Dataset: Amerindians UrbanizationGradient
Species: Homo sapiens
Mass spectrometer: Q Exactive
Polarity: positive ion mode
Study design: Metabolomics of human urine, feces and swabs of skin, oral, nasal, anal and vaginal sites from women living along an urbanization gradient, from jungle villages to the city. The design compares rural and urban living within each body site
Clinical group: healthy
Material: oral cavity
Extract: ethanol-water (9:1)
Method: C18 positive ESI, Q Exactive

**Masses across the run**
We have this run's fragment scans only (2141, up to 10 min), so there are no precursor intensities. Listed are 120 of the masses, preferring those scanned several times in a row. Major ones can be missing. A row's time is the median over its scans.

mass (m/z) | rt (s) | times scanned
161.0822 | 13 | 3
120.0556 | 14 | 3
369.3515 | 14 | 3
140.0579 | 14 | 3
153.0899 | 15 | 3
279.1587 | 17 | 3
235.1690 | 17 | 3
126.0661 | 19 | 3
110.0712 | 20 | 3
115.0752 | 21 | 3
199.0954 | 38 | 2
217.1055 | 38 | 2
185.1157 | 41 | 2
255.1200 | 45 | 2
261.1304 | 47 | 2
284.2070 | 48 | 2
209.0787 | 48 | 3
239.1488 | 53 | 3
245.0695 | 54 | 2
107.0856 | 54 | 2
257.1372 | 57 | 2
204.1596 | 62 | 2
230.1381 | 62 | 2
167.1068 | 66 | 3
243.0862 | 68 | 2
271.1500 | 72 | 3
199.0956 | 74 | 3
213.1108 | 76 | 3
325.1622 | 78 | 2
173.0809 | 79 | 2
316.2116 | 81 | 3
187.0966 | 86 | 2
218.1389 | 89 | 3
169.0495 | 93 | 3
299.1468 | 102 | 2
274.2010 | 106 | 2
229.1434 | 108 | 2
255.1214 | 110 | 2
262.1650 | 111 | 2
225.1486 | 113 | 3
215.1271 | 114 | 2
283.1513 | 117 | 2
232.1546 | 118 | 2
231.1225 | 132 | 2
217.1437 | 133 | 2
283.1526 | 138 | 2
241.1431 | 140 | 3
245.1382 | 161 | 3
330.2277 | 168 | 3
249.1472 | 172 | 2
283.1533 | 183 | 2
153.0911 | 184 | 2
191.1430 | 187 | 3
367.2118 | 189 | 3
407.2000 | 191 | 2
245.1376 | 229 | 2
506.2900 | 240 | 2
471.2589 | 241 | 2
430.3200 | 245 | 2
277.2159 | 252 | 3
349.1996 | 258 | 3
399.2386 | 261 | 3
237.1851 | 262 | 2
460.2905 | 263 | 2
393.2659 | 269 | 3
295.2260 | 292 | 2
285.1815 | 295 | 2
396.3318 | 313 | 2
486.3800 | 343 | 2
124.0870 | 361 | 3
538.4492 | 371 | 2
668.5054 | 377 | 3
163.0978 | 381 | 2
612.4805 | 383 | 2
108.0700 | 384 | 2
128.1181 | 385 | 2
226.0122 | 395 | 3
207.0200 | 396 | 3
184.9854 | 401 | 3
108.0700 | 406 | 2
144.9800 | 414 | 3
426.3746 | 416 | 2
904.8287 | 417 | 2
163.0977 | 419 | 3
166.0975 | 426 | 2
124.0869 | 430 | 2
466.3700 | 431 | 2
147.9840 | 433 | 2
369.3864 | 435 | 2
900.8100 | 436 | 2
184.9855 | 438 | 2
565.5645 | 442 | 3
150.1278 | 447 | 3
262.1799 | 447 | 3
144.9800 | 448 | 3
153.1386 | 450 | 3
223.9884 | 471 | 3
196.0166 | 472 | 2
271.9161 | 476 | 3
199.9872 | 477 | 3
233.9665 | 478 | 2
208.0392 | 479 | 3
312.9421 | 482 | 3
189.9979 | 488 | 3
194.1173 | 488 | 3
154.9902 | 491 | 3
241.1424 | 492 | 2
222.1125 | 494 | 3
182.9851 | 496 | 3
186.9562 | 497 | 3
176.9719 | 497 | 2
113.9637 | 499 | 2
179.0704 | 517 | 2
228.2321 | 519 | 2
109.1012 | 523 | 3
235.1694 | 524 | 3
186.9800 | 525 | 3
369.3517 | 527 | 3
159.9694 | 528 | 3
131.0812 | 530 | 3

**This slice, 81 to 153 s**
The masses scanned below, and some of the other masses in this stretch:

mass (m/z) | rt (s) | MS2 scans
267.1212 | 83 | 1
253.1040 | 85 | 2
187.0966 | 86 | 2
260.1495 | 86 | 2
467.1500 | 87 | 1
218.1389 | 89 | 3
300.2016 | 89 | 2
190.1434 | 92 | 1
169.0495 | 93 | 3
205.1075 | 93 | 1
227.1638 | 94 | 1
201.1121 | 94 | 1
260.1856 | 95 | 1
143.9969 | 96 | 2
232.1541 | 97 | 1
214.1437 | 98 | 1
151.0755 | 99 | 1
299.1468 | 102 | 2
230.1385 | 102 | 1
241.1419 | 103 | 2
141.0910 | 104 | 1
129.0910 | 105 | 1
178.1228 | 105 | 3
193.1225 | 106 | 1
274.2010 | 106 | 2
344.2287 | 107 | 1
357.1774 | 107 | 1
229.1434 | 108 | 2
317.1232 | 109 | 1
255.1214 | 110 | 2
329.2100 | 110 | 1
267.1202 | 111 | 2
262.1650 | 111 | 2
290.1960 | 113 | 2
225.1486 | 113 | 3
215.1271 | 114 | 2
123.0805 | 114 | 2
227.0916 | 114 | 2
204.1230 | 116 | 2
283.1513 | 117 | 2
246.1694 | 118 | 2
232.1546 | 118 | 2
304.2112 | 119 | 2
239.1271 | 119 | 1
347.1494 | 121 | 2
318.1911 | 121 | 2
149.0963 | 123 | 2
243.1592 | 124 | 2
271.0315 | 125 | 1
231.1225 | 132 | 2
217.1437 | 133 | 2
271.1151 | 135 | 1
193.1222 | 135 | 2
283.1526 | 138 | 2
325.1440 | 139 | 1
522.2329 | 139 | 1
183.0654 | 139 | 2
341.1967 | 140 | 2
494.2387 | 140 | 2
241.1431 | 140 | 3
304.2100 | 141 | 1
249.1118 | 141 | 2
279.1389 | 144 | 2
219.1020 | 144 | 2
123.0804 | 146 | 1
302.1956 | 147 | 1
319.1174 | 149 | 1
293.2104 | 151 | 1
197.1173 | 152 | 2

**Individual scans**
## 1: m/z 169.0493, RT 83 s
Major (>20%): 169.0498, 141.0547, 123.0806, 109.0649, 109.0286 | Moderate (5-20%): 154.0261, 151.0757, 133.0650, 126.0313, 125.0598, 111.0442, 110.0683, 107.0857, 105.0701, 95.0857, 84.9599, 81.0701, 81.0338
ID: Likely formula C8H8O4 ([M+H]+, ion C8H9O4+).
Fragment ions:
81.0338 C5H5O+ (C3H4O3 lost)
81.0701 C6H9+ (C2O4 lost)
109.0286 C6H5O2+ (C2H4O2 lost)
111.0442 C6H7O2+ (C2H2O2 lost)
125.0598 C7H9O2+ (CO2 lost)
126.0313 C6H6O3+•
141.0547 C7H9O3+ (CO lost)
169.0498 C8H9O4+ precursor
Ranked candidates for C8H8O4 [M+H]+:
0.18 2,6-Dimethoxyquinone, COC1=CC(=O)C=C(OC)C1=O
0.14 2,5-Dimethoxy-1,4-benzoquinone, COC1=CC(=O)C(OC)=CC1=O
0.05 4,5-dimethoxycyclohexa-3,5-diene-1,2-dione, COC1=CC(=O)C(=O)C=C1OC
0.04 3,5-dimethoxycyclohexa-3,5-diene-1,2-dione, COC1=CC(=O)C(=O)C(OC)=C1
0.59 not listed

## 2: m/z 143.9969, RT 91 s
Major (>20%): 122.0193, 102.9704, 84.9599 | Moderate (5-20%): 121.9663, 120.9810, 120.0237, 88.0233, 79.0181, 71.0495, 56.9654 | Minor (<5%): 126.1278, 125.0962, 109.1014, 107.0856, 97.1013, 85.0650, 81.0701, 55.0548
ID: Likely inorganic or metal-containing ion. This scan alone may not settle the call.

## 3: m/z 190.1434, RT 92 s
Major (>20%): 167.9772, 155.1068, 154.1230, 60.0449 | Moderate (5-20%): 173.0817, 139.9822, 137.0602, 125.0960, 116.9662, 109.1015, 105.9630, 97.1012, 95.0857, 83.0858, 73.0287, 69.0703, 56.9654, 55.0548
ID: Likely formula C9H19NO3 ([M+H]+, ion C9H20NO3+).
Fragment ions:
55.0548 C4H7+
60.0449 C2H6NO+
69.0703 C5H9+
73.0287 C3H5O2+
83.0858 C6H11+
95.0857 C7H11+
97.1012 C7H13+ (C2H7NO3 lost)
109.1015 C8H13+
154.1230 C9H16NO+ (2 H2O lost)
155.1068 C9H15O2+ (H2O + NH3 lost)

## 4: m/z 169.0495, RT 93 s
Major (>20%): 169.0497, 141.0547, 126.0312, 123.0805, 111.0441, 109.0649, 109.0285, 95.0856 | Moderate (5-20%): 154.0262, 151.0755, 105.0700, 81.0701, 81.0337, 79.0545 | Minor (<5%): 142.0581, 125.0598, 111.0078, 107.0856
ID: Likely formula C8H8O4 ([M+H]+, ion C8H9O4+).
Fragment ions:
79.0545 C6H7+ (C2H2O4 lost)
81.0337 C5H5O+ (C3H4O3 lost)
81.0701 C6H9+ (C2O4 lost)
109.0285 C6H5O2+ (C2H4O2 lost)
111.0441 C6H7O2+ (C2H2O2 lost)
125.0598 C7H9O2+ (CO2 lost)
126.0312 C6H6O3+•
141.0547 C7H9O3+ (CO lost)
169.0497 C8H9O4+ precursor
Ranked candidates for C8H8O4 [M+H]+:
0.18 2,6-Dimethoxyquinone, COC1=CC(=O)C=C(OC)C1=O
0.14 2,5-Dimethoxy-1,4-benzoquinone, COC1=CC(=O)C(OC)=CC1=O
0.05 4,5-dimethoxycyclohexa-3,5-diene-1,2-dione, COC1=CC(=O)C(=O)C=C1OC
0.04 3,5-dimethoxycyclohexa-3,5-diene-1,2-dione, COC1=CC(=O)C(=O)C(OC)=C1
0.59 not listed

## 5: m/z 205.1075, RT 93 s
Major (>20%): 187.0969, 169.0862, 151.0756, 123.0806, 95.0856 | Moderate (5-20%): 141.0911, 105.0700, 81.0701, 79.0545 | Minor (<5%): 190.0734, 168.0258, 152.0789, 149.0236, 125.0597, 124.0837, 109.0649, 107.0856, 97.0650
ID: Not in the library, but it fragments like Hydroxysebacic acid (O=C(O)CCCCCCC(O)CC(=O)O) offset by -14.0157 = -CH2. So [M+H]+ of C9H16O5. The scaffold is a hypothesis.
Fragment ions:
79.0545 C6H7+
81.0701 C6H9+
95.0856 C7H11+
105.0700 C8H9+
109.0649 C7H9O+
141.0911 C8H13O2+ (CH2O2 + H2O lost)
151.0756 C9H11O2+ (3 H2O lost)
169.0862 C9H13O3+ (2 H2O lost)
187.0969 C9H15O4+ (H2O lost)

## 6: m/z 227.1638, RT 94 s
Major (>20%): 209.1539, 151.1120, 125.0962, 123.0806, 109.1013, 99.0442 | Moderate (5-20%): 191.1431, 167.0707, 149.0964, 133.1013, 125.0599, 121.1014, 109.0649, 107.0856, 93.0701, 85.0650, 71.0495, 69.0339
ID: Likely formula C13H22O3 ([M+H]+, ion C13H23O3+).
Fragment ions:
69.0339 C4H5O+
71.0495 C4H7O+
85.0650 C5H9O+
93.0701 C7H9+
99.0442 C5H7O2+
107.0856 C8H11+
109.0649 C7H9O+
109.1013 C8H13+
125.0599 C7H9O2+
149.0964 C10H13O+
151.1120 C10H15O+ (C3H8O2 lost)
191.1431 C13H19O+ (2 H2O lost)
209.1539 C13H21O2+ (H2O lost)

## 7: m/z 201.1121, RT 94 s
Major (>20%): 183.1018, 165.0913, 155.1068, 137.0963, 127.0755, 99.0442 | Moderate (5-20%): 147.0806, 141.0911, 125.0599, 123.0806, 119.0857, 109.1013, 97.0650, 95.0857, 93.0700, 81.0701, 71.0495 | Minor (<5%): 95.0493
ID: Likely formula C10H16O4 ([M+H]+, ion C10H17O4+).
Fragment ions:
71.0495 C4H7O+
81.0701 C6H9+
93.0700 C7H9+
95.0857 C7H11+
97.0650 C6H9O+
99.0442 C5H7O2+
109.1013 C8H13+ (C2H4O4 lost)
119.0857 C9H11+
125.0599 C7H9O2+ (C3H8O2 lost)
127.0755 C7H11O2+ (C3H6O2 lost)
137.0963 C9H13O+ (CH2O2 + H2O lost)
141.0911 C8H13O2+ (C2H4O2 lost)
147.0806 C10H11O+ (3 H2O lost)
155.1068 C9H15O2+ (CH2O2 lost)
165.0913 C10H13O2+ (2 H2O lost)
183.1018 C10H15O3+ (H2O lost)
Ranked candidates for C10H16O4 [M+H]+:
0.16 6,9-dioxo-decanoic acid, CC(=O)CCC(=O)CCCCC(=O)O
0.84 not listed

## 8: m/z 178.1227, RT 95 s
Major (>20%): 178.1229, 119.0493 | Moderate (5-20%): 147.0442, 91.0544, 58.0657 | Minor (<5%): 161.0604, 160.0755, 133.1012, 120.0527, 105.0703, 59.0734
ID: Composition C11H16NO+; not identified further.
Fragment ions:
58.0657 C3H8N+
91.0544 C7H7+ (C4H9NO lost)
119.0493 C8H7O+ (C3H9N lost)
178.1229 C11H16NO+ precursor
Ranked candidates for C11H16NO [M]+:
0.16 (2-formylphenyl)methyl-trimethylazanium, C[N+](C)(C)Cc1ccccc1C=O
0.09 trimethyl(phenacyl)azanium, C[N+](C)(C)CC(=O)c1ccccc1
0.06 (3-formylphenyl)methyl-trimethylazanium, C[N+](C)(C)Cc1cccc(C=O)c1
0.69 not listed

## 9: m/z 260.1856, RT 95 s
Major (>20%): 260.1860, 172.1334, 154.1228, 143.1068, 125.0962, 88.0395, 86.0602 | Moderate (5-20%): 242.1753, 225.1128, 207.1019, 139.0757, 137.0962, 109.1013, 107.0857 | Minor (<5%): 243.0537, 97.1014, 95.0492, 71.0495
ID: Composition C13H26NO4+; not identified further.
Fragment ions:
86.0602 C4H8NO+
88.0395 C3H6NO2+
95.0492 C6H7O+
97.1014 C7H13+
107.0857 C8H11+
109.1013 C8H13+
137.0962 C9H13O+
139.0757 C8H11O2+
143.1068 C8H15O2+
154.1228 C9H16NO+
172.1334 C9H18NO2+ (C4H8O2 lost)
242.1753 C13H24NO3+ (H2O lost)
260.1860 C13H26NO4+ precursor

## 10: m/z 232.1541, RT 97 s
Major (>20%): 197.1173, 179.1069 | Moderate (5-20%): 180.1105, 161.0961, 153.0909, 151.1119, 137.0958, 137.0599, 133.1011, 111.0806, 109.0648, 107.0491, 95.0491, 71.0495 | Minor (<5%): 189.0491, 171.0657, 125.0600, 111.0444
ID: Likely formula C11H18O4 ([M+NH4]+, ion C11H22NO4+).
Fragment ions:
71.0495 C4H7O+
95.0491 C6H7O+
107.0491 C7H7O+
109.0648 C7H9O+
111.0806 C7H11O+
137.0599 C8H9O2+
137.0958 C9H13O+
151.1119 C10H15O+
153.0909 C9H13O2+
161.0961 C11H13O+
179.1069 C11H15O2+ (2 H2O + NH3 lost)
197.1173 C11H17O3+ (H2O + NH3 lost)

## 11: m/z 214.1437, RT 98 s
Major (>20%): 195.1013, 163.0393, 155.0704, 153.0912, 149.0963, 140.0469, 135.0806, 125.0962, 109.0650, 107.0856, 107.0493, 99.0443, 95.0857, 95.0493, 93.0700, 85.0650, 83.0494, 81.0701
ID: Likely formula C11H16O3 ([M+NH4]+, ion C11H20NO3+).
Fragment ions:
81.0701 C6H9+
83.0494 C5H7O+
85.0650 C5H9O+
93.0700 C7H9+
95.0493 C6H7O+
95.0857 C7H11+
99.0443 C5H7O2+
107.0493 C7H7O+
107.0856 C8H11+
109.0650 C7H9O+
140.0469 C7H8O3+•
149.0963 C10H13O+
153.0912 C9H13O2+ (C2H7NO lost)
155.0704 C8H11O3+ (C3H9N lost)

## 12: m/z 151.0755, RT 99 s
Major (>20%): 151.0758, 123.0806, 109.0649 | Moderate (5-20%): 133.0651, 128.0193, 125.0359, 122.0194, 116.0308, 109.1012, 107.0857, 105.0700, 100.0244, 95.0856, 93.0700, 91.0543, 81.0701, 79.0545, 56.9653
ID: Composition C9H11O2+; not identified further.
Fragment ions:
79.0545 C6H7+ (C3H4O2 lost)
81.0701 C6H9+ (C3H2O2 lost)
91.0543 C7H7+ (C2H4O2 lost)
93.0700 C7H9+ (C2H2O2 lost)
95.0856 C7H11+ (C2O2 lost)
105.0700 C8H9+ (CH2O2 lost)
107.0857 C8H11+ (CO2 lost)
109.0649 C7H9O+ (C2H2O lost)
133.0651 C9H9O+ (H2O lost)
151.0758 C9H11O2+ precursor

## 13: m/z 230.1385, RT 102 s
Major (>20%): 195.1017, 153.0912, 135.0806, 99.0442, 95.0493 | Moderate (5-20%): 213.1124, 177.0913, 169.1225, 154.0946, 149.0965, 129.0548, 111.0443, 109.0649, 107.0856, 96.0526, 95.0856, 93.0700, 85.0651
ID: Composition C11H20NO4+; not identified further.
Fragment ions:
85.0651 C5H9O+
93.0700 C7H9+
95.0493 C6H7O+
95.0856 C7H11+
99.0442 C5H7O2+
107.0856 C8H11+
109.0649 C7H9O+
111.0443 C6H7O2+
129.0548 C6H9O3+
149.0965 C10H13O+
153.0912 C9H13O2+ (C2H7NO2 lost)
169.1225 C10H17O2+ (CH3NO2 lost)
177.0913 C11H13O2+ (2 H2O + NH3 lost)
195.1017 C11H15O3+ (H2O + NH3 lost)
213.1124 C11H17O4+ (NH3 lost)

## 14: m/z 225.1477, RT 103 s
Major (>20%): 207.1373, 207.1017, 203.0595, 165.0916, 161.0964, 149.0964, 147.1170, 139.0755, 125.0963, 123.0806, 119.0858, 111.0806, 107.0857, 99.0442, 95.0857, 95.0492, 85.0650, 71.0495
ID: Composition C13H21O3+; not identified further.
Fragment ions:
71.0495 C4H7O+
85.0650 C5H9O+
95.0492 C6H7O+
95.0857 C7H11+
99.0442 C5H7O2+
107.0857 C8H11+
111.0806 C7H11O+
119.0858 C9H11+
139.0755 C8H11O2+ (C5H10O lost)
147.1170 C11H15+ (C2H6O3 lost)
149.0964 C10H13O+ (C3H8O2 lost)
161.0964 C11H13O+
165.0916 C10H13O2+ (C3H8O lost)
207.1373 C13H19O2+ (H2O lost)

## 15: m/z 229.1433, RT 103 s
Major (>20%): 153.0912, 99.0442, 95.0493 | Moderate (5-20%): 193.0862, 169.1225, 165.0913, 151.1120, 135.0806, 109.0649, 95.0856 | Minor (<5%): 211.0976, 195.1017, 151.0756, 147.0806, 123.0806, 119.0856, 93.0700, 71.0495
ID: Likely formula C12H20O4 ([M+H]+, ion C12H21O4+).
Fragment ions:
71.0495 C4H7O+
93.0700 C7H9+
95.0493 C6H7O+
95.0856 C7H11+
99.0442 C5H7O2+
109.0649 C7H9O+
147.0806 C10H11O+
151.1120 C10H15O+ (C2H6O3 lost)
153.0912 C9H13O2+ (C3H8O2 lost)
165.0913 C10H13O2+
169.1225 C10H17O2+ (C2H4O2 lost)

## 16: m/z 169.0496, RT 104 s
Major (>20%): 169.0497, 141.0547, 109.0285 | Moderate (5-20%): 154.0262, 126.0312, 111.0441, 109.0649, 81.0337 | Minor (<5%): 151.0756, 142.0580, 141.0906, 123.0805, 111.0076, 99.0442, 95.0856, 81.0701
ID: Composition C8H9O4+; not identified further.
Fragment ions:
81.0337 C5H5O+ (C3H4O3 lost)
81.0701 C6H9+ (C2O4 lost)
99.0442 C5H7O2+ (C3H2O2 lost)
109.0285 C6H5O2+ (C2H4O2 lost)
111.0076 C5H3O3+ (C3H6O lost)
111.0441 C6H7O2+ (C2H2O2 lost)
126.0312 C6H6O3+•
141.0547 C7H9O3+ (CO lost)
169.0497 C8H9O4+ precursor

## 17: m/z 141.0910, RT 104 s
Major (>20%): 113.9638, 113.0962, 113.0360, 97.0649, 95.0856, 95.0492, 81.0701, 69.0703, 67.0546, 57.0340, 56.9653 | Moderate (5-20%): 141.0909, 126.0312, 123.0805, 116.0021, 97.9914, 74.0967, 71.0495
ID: Composition C8H13O2+; not identified further.
Fragment ions:
57.0340 C3H5O+ (C5H8O lost)
67.0546 C5H7+ (C3H6O2 lost)
69.0703 C5H9+ (C3H4O2 lost)
71.0495 C4H7O+ (C4H6O lost)
81.0701 C6H9+ (C2H4O2 lost)
95.0492 C6H7O+ (C2H6O lost)
95.0856 C7H11+ (CH2O2 lost)
97.0649 C6H9O+ (C2H4O lost)
113.0962 C7H13O+ (CO lost)
141.0909 C8H13O2+ precursor
Ranked candidates for C8H12O2 [M+H]+:
0.07 3,5,5-Trimethyl-1,2-cyclopentanedione, CC1CC(C)(C)C(=O)C1=O
0.04 4-propan-2-ylcyclopentane-1,3-dione, CC(C)C1CC(=O)CC1=O
0.89 not listed

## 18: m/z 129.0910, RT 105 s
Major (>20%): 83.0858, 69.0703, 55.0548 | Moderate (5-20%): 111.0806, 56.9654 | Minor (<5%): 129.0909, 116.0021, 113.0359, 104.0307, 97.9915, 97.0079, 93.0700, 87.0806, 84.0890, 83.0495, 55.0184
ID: Likely formula C7H12O2 ([M+H]+, ion C7H13O2+). Likely class: Lactones.
Fragment ions:
55.0184 C3H3O+ (C4H10O lost)
55.0548 C4H7+ (C3H6O2 lost)
69.0703 C5H9+ (C2H4O2 lost)
83.0858 C6H11+ (CH2O2 lost)
111.0806 C7H11O+ (H2O lost)
129.0909 C7H13O2+ precursor
Ranked candidates for C7H12O2 [M+H]+:
0.04 CCC1CCCC(=O)O1
0.04 4-butan-2-yloxetan-2-one, CCC(C)C1CC(=O)O1
0.04 CC1CCC(=O)OC1C
0.88 not listed

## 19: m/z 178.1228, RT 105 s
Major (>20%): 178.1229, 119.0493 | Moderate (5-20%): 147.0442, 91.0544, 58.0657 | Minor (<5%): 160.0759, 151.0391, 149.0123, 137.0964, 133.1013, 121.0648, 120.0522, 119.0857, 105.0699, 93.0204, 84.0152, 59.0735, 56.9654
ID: Composition C11H16NO+; not identified further.
Fragment ions:
58.0657 C3H8N+
91.0544 C7H7+ (C4H9NO lost)
119.0493 C8H7O+ (C3H9N lost)
178.1229 C11H16NO+ precursor
Ranked candidates for C11H16NO [M]+:
0.16 (2-formylphenyl)methyl-trimethylazanium, C[N+](C)(C)Cc1ccccc1C=O
0.09 trimethyl(phenacyl)azanium, C[N+](C)(C)CC(=O)c1ccccc1
0.06 (3-formylphenyl)methyl-trimethylazanium, C[N+](C)(C)Cc1cccc(C=O)c1
0.69 not listed

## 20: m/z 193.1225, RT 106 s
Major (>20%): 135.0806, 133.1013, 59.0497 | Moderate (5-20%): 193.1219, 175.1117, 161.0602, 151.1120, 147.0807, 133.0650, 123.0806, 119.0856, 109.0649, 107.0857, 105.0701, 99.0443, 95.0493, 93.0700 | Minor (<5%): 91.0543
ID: Elutes with scan 15, and the two masses fit one molecule, C12H20O4, as [M+H]+ there and [M+H-2H2O]+ here. The ion is then C12H17O2+.
Fragment ions:
59.0497 C3H7O+
91.0543 C7H7+
93.0700 C7H9+
95.0493 C6H7O+ (C6H10O lost)
99.0443 C5H7O2+ (C7H10 lost)
105.0701 C8H9+ (C4H8O2 lost)
107.0857 C8H11+ (C4H6O2 lost)
109.0649 C7H9O+ (C5H8O lost)
119.0856 C9H11+ (C3H6O2 lost)
133.0650 C9H9O+ (C3H8O lost)
147.0807 C10H11O+ (C2H6O lost)
151.1120 C10H15O+ (C2H2O lost)
175.1117 C12H15O+ (H2O lost)
193.1219 C12H17O2+ precursor

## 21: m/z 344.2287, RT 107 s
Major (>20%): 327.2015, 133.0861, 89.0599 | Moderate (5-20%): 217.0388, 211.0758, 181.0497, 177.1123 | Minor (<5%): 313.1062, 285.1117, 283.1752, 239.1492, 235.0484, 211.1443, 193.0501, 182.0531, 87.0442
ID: C14H30O8, seen as [M+NH4]+; assigned to heptaethylene glycol, OCCOCCOCCOCCOCCOCCOCCO. Likely class: Organooxygen compounds.
Fragment ions:
89.0599 C4H9O2+ (*CCOCCO)
177.1123 C8H17O4+ (*CCOCCOCCOCCO)
327.2015 C14H31O8+ (NH3 lost)
Ranked candidates for C14H30O8 [M+NH4]+:
0.94 heptaethylene glycol, OCCOCCOCCOCCOCCOCCOCCO
0.06 not listed

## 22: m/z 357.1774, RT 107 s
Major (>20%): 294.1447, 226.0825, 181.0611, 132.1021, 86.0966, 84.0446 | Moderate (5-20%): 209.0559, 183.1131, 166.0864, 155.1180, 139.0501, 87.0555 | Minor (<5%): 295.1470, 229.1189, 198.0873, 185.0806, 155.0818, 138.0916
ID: Likely formula C15H24N4O6 ([M+H]+, ion C15H25N4O6+).
Fragment ions:
84.0446 C4H6NO+
86.0966 C5H12N+
87.0555 C3H7N2O+
132.1021 C6H14NO2+
139.0501 C6H7N2O2+
155.1180 C8H15N2O+
166.0864 C9H12NO2+
181.0611 C8H9N2O3+
183.1131 C9H15N2O2+
209.0559 C9H9N2O4+
226.0825 C9H12N3O4+
294.1447 C14H20N3O4+ (CH5NO2 lost)

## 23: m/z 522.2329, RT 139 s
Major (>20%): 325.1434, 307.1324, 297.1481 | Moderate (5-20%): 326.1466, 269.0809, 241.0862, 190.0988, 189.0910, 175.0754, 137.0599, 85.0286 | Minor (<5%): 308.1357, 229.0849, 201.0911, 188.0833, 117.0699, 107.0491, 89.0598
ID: Likely formula C26H32O10 ([M+NH4]+, ion C26H36NO10+).
Fragment ions:
85.0286 C4H5O2+
107.0491 C7H7O+
117.0699 C9H9+
137.0599 C8H9O2+
175.0754 C11H11O2+
189.0910 C12H13O2+
201.0911 C13H13O2+
241.0862 C15H13O3+
269.0809 C16H13O4+
297.1481 C19H21O3+
325.1434 C20H21O4+

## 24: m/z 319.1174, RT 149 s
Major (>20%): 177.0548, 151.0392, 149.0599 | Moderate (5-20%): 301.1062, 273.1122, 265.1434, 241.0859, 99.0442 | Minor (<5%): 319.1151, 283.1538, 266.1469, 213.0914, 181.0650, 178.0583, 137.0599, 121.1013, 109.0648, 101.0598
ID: Likely formula C17H18O6 ([M+H]+, ion C17H19O6+).
Fragment ions:
99.0442 C5H7O2+
137.0599 C8H9O2+
149.0599 C9H9O2+
151.0392 C8H7O3+
177.0548 C10H9O3+
181.0650 C13H9O+
213.0914 C14H13O2+
241.0859 C15H13O3+ (C2H6O3 lost)
273.1122 C16H17O4+ (CH2O2 lost)
301.1062 C17H17O5+ (H2O lost)
319.1151 C17H19O6+ precursor
Ranked candidates for C17H18O6 [M+H]+:
0.41 COc1cc(C(=O)C(CO)c2ccc(O)c(OC)c2)ccc1O
0.18 Erone, COc1cc(C(=O)C(CO)Oc2ccccc2OC)ccc1O
0.07 COc1ccc(C(=O)C(O)Cc2ccc(O)c(OC)c2)c(O)c1
0.04 COc1ccc(O)c(C(=O)C(CO)c2ccc(OC)c(O)c2)c1
0.30 not listed

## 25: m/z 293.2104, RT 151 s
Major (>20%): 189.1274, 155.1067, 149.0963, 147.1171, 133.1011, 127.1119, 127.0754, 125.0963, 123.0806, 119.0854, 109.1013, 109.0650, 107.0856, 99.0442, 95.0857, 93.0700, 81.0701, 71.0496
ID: Composition C18H29O3+; not identified further.
Fragment ions:
71.0496 C4H7O+
81.0701 C6H9+
93.0700 C7H9+
95.0857 C7H11+
99.0442 C5H7O2+
107.0856 C8H11+
109.0650 C7H9O+
109.1013 C8H13+
119.0854 C9H11+
127.0754 C7H11O2+
127.1119 C8H15O+
147.1171 C11H15+
149.0963 C10H13O+
155.1067 C9H15O2+
189.1274 C13H17O+

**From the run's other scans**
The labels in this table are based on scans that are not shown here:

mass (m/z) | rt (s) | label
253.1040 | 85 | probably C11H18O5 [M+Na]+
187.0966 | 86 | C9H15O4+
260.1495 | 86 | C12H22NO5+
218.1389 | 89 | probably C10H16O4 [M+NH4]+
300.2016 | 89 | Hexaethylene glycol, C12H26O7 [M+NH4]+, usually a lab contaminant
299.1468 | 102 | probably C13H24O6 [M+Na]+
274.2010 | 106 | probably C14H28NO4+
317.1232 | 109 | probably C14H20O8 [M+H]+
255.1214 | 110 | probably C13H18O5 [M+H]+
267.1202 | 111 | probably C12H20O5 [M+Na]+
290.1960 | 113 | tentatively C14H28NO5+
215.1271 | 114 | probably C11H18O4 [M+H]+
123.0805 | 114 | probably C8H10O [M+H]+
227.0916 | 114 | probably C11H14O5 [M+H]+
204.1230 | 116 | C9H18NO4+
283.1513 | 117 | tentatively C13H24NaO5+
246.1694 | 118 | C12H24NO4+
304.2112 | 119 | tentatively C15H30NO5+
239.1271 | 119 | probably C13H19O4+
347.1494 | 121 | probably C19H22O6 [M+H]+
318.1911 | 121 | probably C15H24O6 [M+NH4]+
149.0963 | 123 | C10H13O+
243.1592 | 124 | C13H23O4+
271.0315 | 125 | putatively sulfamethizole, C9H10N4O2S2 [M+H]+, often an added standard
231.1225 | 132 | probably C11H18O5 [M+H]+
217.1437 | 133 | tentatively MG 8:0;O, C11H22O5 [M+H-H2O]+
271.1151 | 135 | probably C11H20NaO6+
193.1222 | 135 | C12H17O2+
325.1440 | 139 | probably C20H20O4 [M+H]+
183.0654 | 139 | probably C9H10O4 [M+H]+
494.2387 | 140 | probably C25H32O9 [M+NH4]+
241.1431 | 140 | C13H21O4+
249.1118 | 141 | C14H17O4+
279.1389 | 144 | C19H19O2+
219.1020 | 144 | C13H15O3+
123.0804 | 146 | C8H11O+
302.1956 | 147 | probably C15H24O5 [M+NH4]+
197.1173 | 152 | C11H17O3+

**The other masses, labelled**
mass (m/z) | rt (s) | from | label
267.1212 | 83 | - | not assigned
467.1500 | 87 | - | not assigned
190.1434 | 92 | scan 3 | probably C9H19NO3 [M+H]+
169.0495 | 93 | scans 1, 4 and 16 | probably C8H8O4 [M+H]+
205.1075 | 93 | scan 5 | probably C9H16O5 [M+H]+
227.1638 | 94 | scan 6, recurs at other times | probably C13H22O3 [M+H]+ (perhaps background, or a peak's tail)
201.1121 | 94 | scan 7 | probably C10H16O4 [M+H]+
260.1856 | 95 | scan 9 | C13H26NO4+
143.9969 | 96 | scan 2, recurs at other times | probably an inorganic or metal-containing ion (perhaps background, or a peak's tail)
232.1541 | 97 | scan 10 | probably C11H18O4 [M+NH4]+
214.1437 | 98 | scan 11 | probably C11H16O3 [M+NH4]+
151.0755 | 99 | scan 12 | C9H11O2+
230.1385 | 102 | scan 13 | C11H20NO4+
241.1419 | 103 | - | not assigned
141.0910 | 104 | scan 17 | C8H13O2+
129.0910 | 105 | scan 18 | probably C7H12O2 [M+H]+
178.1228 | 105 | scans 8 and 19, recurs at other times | C11H16NO+ (perhaps background, or a peak's tail)
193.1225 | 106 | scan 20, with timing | probably [M+H-2H2O]+ of the molecule that gives 229.1434 (C12H20O4)
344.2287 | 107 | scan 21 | heptaethylene glycol, C14H30O8 [M+NH4]+, usually a lab contaminant
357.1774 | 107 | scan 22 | probably C15H24N4O6 [M+H]+
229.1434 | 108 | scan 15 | probably C12H20O4 [M+H]+
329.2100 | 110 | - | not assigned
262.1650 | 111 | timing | probably [M+NH4]+ of the molecule that gives 267.1202 (C12H20O5)
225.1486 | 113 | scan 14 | C13H21O3+
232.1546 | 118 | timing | probably [M+NH4]+ of the molecule that gives 215.1271 (C11H18O4)
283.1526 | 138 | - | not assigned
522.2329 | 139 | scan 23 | probably C26H32O10 [M+NH4]+
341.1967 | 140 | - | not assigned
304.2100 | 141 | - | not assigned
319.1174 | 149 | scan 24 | probably C17H18O6 [M+H]+
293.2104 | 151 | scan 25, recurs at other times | C18H29O3+ (perhaps background, or a peak's tail)

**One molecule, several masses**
- At 108 s, 2 masses probably come from one molecule, C12H20O4: 229.1434 [M+H]+ and 193.1225 [M+H-2H2O]+.
- At 111 s, 2 masses probably come from one molecule, C12H20O5: 267.1202 [M+Na]+ and 262.1650 [M+NH4]+.
- At 114 s, 2 masses probably come from one molecule, C11H18O4: 215.1271 [M+H]+ and 232.1546 [M+NH4]+.